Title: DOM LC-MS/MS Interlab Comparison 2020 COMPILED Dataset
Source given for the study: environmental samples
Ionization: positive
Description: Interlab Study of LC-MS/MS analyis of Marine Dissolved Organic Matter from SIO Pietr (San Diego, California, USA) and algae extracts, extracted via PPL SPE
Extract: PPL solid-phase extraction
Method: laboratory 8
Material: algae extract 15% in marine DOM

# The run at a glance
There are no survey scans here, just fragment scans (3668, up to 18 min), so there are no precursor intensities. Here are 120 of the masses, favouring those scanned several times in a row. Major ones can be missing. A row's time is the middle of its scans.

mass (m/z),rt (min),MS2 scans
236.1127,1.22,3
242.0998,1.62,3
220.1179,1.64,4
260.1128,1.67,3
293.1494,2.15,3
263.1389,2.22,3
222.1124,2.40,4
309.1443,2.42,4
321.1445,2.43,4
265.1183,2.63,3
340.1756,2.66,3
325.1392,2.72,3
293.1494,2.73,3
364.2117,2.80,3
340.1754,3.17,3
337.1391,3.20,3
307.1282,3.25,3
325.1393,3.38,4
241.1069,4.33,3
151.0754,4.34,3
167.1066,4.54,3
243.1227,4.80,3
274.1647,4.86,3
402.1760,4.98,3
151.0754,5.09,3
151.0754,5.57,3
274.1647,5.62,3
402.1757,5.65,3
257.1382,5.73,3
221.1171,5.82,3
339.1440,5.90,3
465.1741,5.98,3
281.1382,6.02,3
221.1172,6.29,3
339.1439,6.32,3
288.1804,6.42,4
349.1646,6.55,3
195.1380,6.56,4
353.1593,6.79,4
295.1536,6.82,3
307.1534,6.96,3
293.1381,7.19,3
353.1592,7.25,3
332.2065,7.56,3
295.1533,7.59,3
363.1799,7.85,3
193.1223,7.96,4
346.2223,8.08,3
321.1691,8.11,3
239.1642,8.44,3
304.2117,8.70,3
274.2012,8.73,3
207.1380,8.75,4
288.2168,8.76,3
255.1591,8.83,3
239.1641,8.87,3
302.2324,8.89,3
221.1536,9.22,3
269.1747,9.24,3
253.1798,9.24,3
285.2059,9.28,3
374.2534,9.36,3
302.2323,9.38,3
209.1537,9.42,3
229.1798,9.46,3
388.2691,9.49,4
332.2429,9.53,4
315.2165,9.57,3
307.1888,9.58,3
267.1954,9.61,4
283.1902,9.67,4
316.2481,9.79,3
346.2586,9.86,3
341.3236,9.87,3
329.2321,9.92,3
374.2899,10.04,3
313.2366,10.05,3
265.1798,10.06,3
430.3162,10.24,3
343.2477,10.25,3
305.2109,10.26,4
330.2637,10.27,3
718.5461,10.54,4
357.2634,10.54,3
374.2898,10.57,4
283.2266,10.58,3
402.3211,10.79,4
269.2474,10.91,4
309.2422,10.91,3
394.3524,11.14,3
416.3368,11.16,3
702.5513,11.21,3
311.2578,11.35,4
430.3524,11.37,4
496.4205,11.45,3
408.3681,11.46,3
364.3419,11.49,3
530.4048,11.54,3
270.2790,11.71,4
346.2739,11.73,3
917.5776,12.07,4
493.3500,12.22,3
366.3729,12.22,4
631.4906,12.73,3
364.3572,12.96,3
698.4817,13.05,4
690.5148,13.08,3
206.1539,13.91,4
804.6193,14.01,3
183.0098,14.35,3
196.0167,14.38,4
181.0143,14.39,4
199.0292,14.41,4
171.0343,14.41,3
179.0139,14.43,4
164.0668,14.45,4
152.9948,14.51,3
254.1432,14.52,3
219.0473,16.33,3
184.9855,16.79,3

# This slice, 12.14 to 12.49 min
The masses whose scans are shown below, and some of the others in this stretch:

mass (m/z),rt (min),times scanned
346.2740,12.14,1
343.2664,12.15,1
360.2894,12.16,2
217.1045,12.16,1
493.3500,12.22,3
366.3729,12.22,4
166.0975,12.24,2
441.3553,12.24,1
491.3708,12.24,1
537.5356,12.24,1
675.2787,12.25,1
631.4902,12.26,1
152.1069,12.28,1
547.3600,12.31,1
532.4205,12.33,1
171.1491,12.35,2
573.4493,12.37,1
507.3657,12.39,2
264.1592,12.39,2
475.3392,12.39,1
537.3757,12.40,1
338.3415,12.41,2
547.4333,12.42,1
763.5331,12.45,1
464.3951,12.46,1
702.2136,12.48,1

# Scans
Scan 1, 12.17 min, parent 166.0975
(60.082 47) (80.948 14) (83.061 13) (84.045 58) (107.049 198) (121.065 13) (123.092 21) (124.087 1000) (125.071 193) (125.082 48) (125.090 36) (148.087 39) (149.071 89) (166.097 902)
Ion C8H12N3O+, likely [M+H]+ of C8H11N3O; structure open. Confidence 0.86.
Fragment ions:
  166.097 precursor
  149.071 C8H9N2O+ (NH3 lost)
  125.071 C6H9N2O+ (C2H3N lost)
  124.087 C6H10N3+ (C2H2O lost)
  107.049 C7H7O+ (CH5N3 lost)
  84.045 C4H6NO+ (C4H6N2 lost)
Structure candidates for C8H11N3O [M+H]+, most likely first:
  0.09 N-(2,5-dimethylpyrimidin-4-yl)acetamide, CC(=O)Nc1nc(C)ncc1C (in silico)
  0.04 CC(=O)Nc1cnc(C)nc1C (in silico)
  0.04 CC(=O)Nc1nc(C)cnc1C (in silico)
  0.83 something else

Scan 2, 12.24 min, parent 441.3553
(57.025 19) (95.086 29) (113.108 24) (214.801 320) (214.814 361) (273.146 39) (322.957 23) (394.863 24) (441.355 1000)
Ion formula C24H50NaO5+; adduct and structure open. Another ion of the same compound would help confirm this.

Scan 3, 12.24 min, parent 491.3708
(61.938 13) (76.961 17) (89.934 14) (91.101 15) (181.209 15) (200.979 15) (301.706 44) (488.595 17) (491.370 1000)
Ion formula C28H52NaO5+; adduct and structure open. Another ion of the same compound would help confirm this.

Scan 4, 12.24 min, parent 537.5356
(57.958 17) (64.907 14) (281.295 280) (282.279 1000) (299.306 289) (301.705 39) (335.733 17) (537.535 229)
Likely N-[2-(hexadecanoylamino)ethyl]hexadecanamide, CCCCCCCCCCCCCCCC(=O)NCCNC(=O)CCCCCCCCCCCCCCC or a close isomer (C34H68N2O2, [M+H]+). Confidence 0.73. Likely class: Fatty Acyls.
Fragment ions:
  537.535 precursor
  299.306 C18H39N2O+
  282.279 C18H36NO+
  281.295 C18H37N2+

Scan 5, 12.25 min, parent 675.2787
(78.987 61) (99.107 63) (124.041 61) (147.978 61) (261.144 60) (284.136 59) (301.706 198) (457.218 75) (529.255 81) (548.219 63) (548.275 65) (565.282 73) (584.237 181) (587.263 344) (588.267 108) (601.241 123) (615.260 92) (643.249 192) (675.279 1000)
Ion C37H40N4NaO7+, likely [M+Na]+ of C37H40N4O7; structure open. A better scan would help confirm this. Confidence 0.87.
Fragment ions:
  675.279 precursor
  615.260 C35H36N4NaO5+ (C2H4O2 lost)
  587.263 C34H36N4NaO4+ (C3H4O3 lost)
  584.237 C31H35N3NaO7+ (C6H5N lost)
  565.282 C34H37N4O4+ (C3H3NaO3 lost)
  529.255 C29H36N3NaO5+•
  457.218 C33H29O2+
  284.136 C13H20N2O5+•
  261.144 C9H22N2NaO5+
Structure candidates for C37H40N4O7 [M+Na]+, most likely first:
  0.13 C=Cc1c(C)c2cc3nc(c4c5nc(cc6[nH]c(cc1[nH]2)c(C)c6CC)C(C)=C5C(=O)OC4(OC)C(=O)OC)C(CCC(=O)OC)C3C
  0.03 C=Cc1c(C)c2cc3nc(c(C(=O)C(=O)OC)c4nc(cc5[nH]c(cc1[nH]2)c(C)c5CC)C(C)=C4C(=O)OC)C(CCC(=O)OC)C3C (in silico)
  0.84 something else

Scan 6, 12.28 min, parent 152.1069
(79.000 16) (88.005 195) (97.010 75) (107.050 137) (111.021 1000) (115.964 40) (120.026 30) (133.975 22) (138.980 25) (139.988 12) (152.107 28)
Tentative composition C9H14NO+. Some main peaks are unassigned, so the spectrum may be mixed.

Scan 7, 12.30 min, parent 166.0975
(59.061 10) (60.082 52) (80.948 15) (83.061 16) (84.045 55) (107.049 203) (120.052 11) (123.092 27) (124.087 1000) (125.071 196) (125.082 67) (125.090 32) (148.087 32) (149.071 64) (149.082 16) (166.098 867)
Ion C8H12N3O+, likely [M+H]+ of C8H11N3O; structure open. Confidence 0.87.
Fragment ions:
  166.098 precursor
  149.071 C8H9N2O+ (NH3 lost)
  125.071 C6H9N2O+ (C2H3N lost)
  124.087 C6H10N3+ (C2H2O lost)
  107.049 C7H7O+ (CH5N3 lost)
  84.045 C4H6NO+ (C4H6N2 lost)
Structure candidates for C8H11N3O [M+H]+, most likely first:
  0.09 N-(2,5-dimethylpyrimidin-4-yl)acetamide, CC(=O)Nc1nc(C)ncc1C (in silico)
  0.04 CC(=O)Nc1cnc(C)nc1C (in silico)
  0.04 CC(=O)Nc1nc(C)cnc1C (in silico)
  0.83 something else

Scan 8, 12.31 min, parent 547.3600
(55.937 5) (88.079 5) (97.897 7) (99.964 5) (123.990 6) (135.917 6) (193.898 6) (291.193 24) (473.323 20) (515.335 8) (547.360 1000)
Tentative composition C27H56KO8+. Another ion of the same compound would help confirm this.

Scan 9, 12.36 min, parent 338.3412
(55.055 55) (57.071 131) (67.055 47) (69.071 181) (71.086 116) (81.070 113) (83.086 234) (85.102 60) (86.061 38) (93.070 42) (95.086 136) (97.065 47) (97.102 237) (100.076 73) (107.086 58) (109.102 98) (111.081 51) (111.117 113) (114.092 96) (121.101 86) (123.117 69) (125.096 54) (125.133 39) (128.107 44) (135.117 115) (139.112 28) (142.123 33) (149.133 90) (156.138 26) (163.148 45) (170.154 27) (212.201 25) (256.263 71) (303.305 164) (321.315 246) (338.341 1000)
Ion C22H44NO+, likely [M+H]+ of C22H43NO; structure open. Confidence 0.95. Likely class: Fatty Acyls.
Fragment ions:
  338.341 precursor
  321.315 C22H41O+ (NH3 lost)
  303.305 C22H39+ (H2O + NH3 lost)
  256.263 C16H34NO+ (C6H10 lost)
  212.201 C13H26NO+ (C9H18 lost)
  170.154 C10H20NO+ (C12H24 lost)
  163.148 C12H19+
  156.138 C9H18NO+ (C13H26 lost)
  149.133 C11H17+
  142.123 C8H16NO+ (C14H28 lost)
  139.112 C9H15O+ (C13H29N lost)
  135.117 C10H15+
  128.107 C7H14NO+
  125.133 C9H17+
  125.096 C8H13O+
  123.117 C9H15+
  121.101 C9H13+
  114.092 C6H12NO+
  111.117 C8H15+
  111.081 C7H11O+
  109.102 C8H13+
  107.086 C8H11+
  100.076 C5H10NO+
  97.102 C7H13+
  97.065 C6H9O+
  95.086 C7H11+
  93.070 C7H9+
  86.061 C4H8NO+
  85.102 C6H13+
  83.086 C6H11+
  81.070 C6H9+
  71.086 C5H11+
  69.071 C5H9+
  67.055 C5H7+
  57.071 C4H9+
  55.055 C4H7+

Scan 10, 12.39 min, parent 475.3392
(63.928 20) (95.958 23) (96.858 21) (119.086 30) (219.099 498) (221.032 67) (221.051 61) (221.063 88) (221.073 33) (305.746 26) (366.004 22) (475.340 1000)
Tentative composition C27H48NaO5+. A better scan would help confirm this. Confidence 0.79.
Fragment ions:
  475.340 precursor
  219.099 C11H16NaO3+
  119.086 C9H11+

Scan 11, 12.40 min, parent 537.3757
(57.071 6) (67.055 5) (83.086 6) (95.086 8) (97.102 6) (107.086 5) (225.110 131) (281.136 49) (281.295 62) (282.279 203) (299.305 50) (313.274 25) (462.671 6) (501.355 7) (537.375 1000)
Tentative composition C29H54NaO7+.

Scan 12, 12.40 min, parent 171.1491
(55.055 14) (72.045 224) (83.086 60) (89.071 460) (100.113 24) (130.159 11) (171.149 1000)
Ion C9H19N2O+, likely [M+H]+ of C9H18N2O; structure open. Confidence 0.90.
Fragment ions:
  171.149 precursor
  100.113 C6H14N+ (C3H5NO lost)
  89.071 C3H9N2O+ (C6H10 lost)
  83.086 C6H11+ (C3H8N2O lost)
  72.045 C3H6NO+ (C6H13N lost)
Structure candidates for C9H18N2O [M+H]+, most likely first:
  0.28 3-Cyclohexyl-1,1-dimethylurea, CN(C)C(=O)NC1CCCCC1
  0.72 something else

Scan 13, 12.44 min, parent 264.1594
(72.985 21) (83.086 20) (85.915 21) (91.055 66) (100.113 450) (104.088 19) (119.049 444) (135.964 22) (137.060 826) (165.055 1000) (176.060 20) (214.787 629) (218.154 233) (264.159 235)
Ion C15H22NO3+, likely [M+H]+ of C15H21NO3; structure open. Confidence 0.97. Likely class: Carboxylic acids and derivatives.
Fragment ions:
  264.159 precursor
  218.154 C14H20NO+ (CH2O2 lost)
  165.055 C9H9O3+ (C6H13N lost)
  137.060 C8H9O2+ (C7H13NO lost)
  119.049 C8H7O+ (C7H15NO2 lost)
  100.113 C6H14N+ (C9H8O3 lost)
  91.055 C7H7+ (C8H15NO3 lost)
Structure candidates for C15H21NO3 [M+H]+, most likely first:
  0.21 2-(cyclohexylamino)-2-(4-hydroxyphenyl)propanoic acid, CC(NC1CCCCC1)(C(=O)O)c1ccc(O)cc1
  0.79 something else

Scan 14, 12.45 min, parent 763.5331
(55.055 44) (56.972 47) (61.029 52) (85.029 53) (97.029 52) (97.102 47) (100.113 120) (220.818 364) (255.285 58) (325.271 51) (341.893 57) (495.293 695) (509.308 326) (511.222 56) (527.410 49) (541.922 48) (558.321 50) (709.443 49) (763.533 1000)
Small ions: 100.113 C6H14N+, 97.102 C7H13+.

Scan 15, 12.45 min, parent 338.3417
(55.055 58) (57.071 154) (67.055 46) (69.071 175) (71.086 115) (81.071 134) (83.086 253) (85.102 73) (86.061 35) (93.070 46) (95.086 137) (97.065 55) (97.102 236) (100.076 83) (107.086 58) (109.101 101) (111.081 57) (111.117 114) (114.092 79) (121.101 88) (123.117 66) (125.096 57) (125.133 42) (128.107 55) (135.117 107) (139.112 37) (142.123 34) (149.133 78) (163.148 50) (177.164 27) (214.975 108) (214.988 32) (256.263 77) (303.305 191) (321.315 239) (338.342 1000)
Ion C22H44NO+, likely [M+H]+ of C22H43NO; structure open. Confidence 0.97. Likely class: Fatty Acyls.
Fragment ions:
  338.342 precursor
  321.315 C22H41O+ (NH3 lost)
  303.305 C22H39+ (H2O + NH3 lost)
  256.263 C16H34NO+ (C6H10 lost)
  177.164 C13H21+
  163.148 C12H19+
  149.133 C11H17+
  142.123 C8H16NO+ (C14H28 lost)
  139.112 C9H15O+ (C13H29N lost)
  135.117 C10H15+
  128.107 C7H14NO+
  125.133 C9H17+
  125.096 C8H13O+
  123.117 C9H15+
  121.101 C9H13+
  114.092 C6H12NO+
  111.117 C8H15+
  111.081 C7H11O+
  109.101 C8H13+
  107.086 C8H11+
  100.076 C5H10NO+
  97.102 C7H13+
  97.065 C6H9O+
  95.086 C7H11+
  93.070 C7H9+
  86.061 C4H8NO+
  85.102 C6H13+
  83.086 C6H11+
  81.071 C6H9+
  71.086 C5H11+
  69.071 C5H9+
  67.055 C5H7+
  57.071 C4H9+
  55.055 C4H7+

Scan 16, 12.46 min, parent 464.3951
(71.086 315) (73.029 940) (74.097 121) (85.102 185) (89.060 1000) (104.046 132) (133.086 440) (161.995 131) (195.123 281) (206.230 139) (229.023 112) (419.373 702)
Tentative composition C25H54NO6+. Confidence 0.65.
Fragment ions:
  419.373 C24H51O5+ (CH3NO lost)
  195.123 C8H19O5+
  85.102 C6H13+
  73.029 C3H5O2+
  71.086 C5H11+

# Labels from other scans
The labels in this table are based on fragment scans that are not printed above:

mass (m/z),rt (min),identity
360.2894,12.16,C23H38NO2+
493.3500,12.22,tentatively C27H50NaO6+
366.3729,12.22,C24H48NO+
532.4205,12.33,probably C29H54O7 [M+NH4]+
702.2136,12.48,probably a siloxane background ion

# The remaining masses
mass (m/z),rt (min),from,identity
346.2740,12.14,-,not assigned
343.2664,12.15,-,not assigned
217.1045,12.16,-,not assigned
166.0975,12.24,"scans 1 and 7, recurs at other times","probably C8H11N3O [M+H]+ (perhaps background, or a peak's tail)"
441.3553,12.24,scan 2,probably C24H50NaO5+
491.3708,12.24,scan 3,probably C28H52NaO5+
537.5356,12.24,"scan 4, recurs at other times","likely N-[2-(hexadecanoylamino)ethyl]hexadecanamide or an isomer, C34H68N2O2 [M+H]+, usually a lab contaminant (perhaps background, or a peak's tail)"
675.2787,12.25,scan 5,probably C37H40N4O7 [M+Na]+
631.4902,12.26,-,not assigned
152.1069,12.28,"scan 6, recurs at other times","tentatively C9H14NO+ (the spectrum may be mixed) (perhaps background, or a peak's tail)"
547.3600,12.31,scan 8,tentatively C27H56KO8+
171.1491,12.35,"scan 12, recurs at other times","probably C9H18N2O [M+H]+ (perhaps background, or a peak's tail)"
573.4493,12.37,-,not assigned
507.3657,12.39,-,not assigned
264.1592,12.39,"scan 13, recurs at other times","probably C15H21NO3 [M+H]+ (perhaps background, or a peak's tail)"
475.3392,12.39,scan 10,tentatively C27H48NaO5+
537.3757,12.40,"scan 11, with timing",probably [M+Na]+ of the molecule that gives 532.4205 (C29H54O7)
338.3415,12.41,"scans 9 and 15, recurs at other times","probably C22H43NO [M+H]+ (perhaps background, or a peak's tail)"
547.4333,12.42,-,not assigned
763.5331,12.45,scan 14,not assigned
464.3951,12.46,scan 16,tentatively C25H54NO6+

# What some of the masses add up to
- At 12.33 min, 2 masses probably come from one molecule, C29H54O7: 532.4205 [M+NH4]+ and 537.3757 [M+Na]+.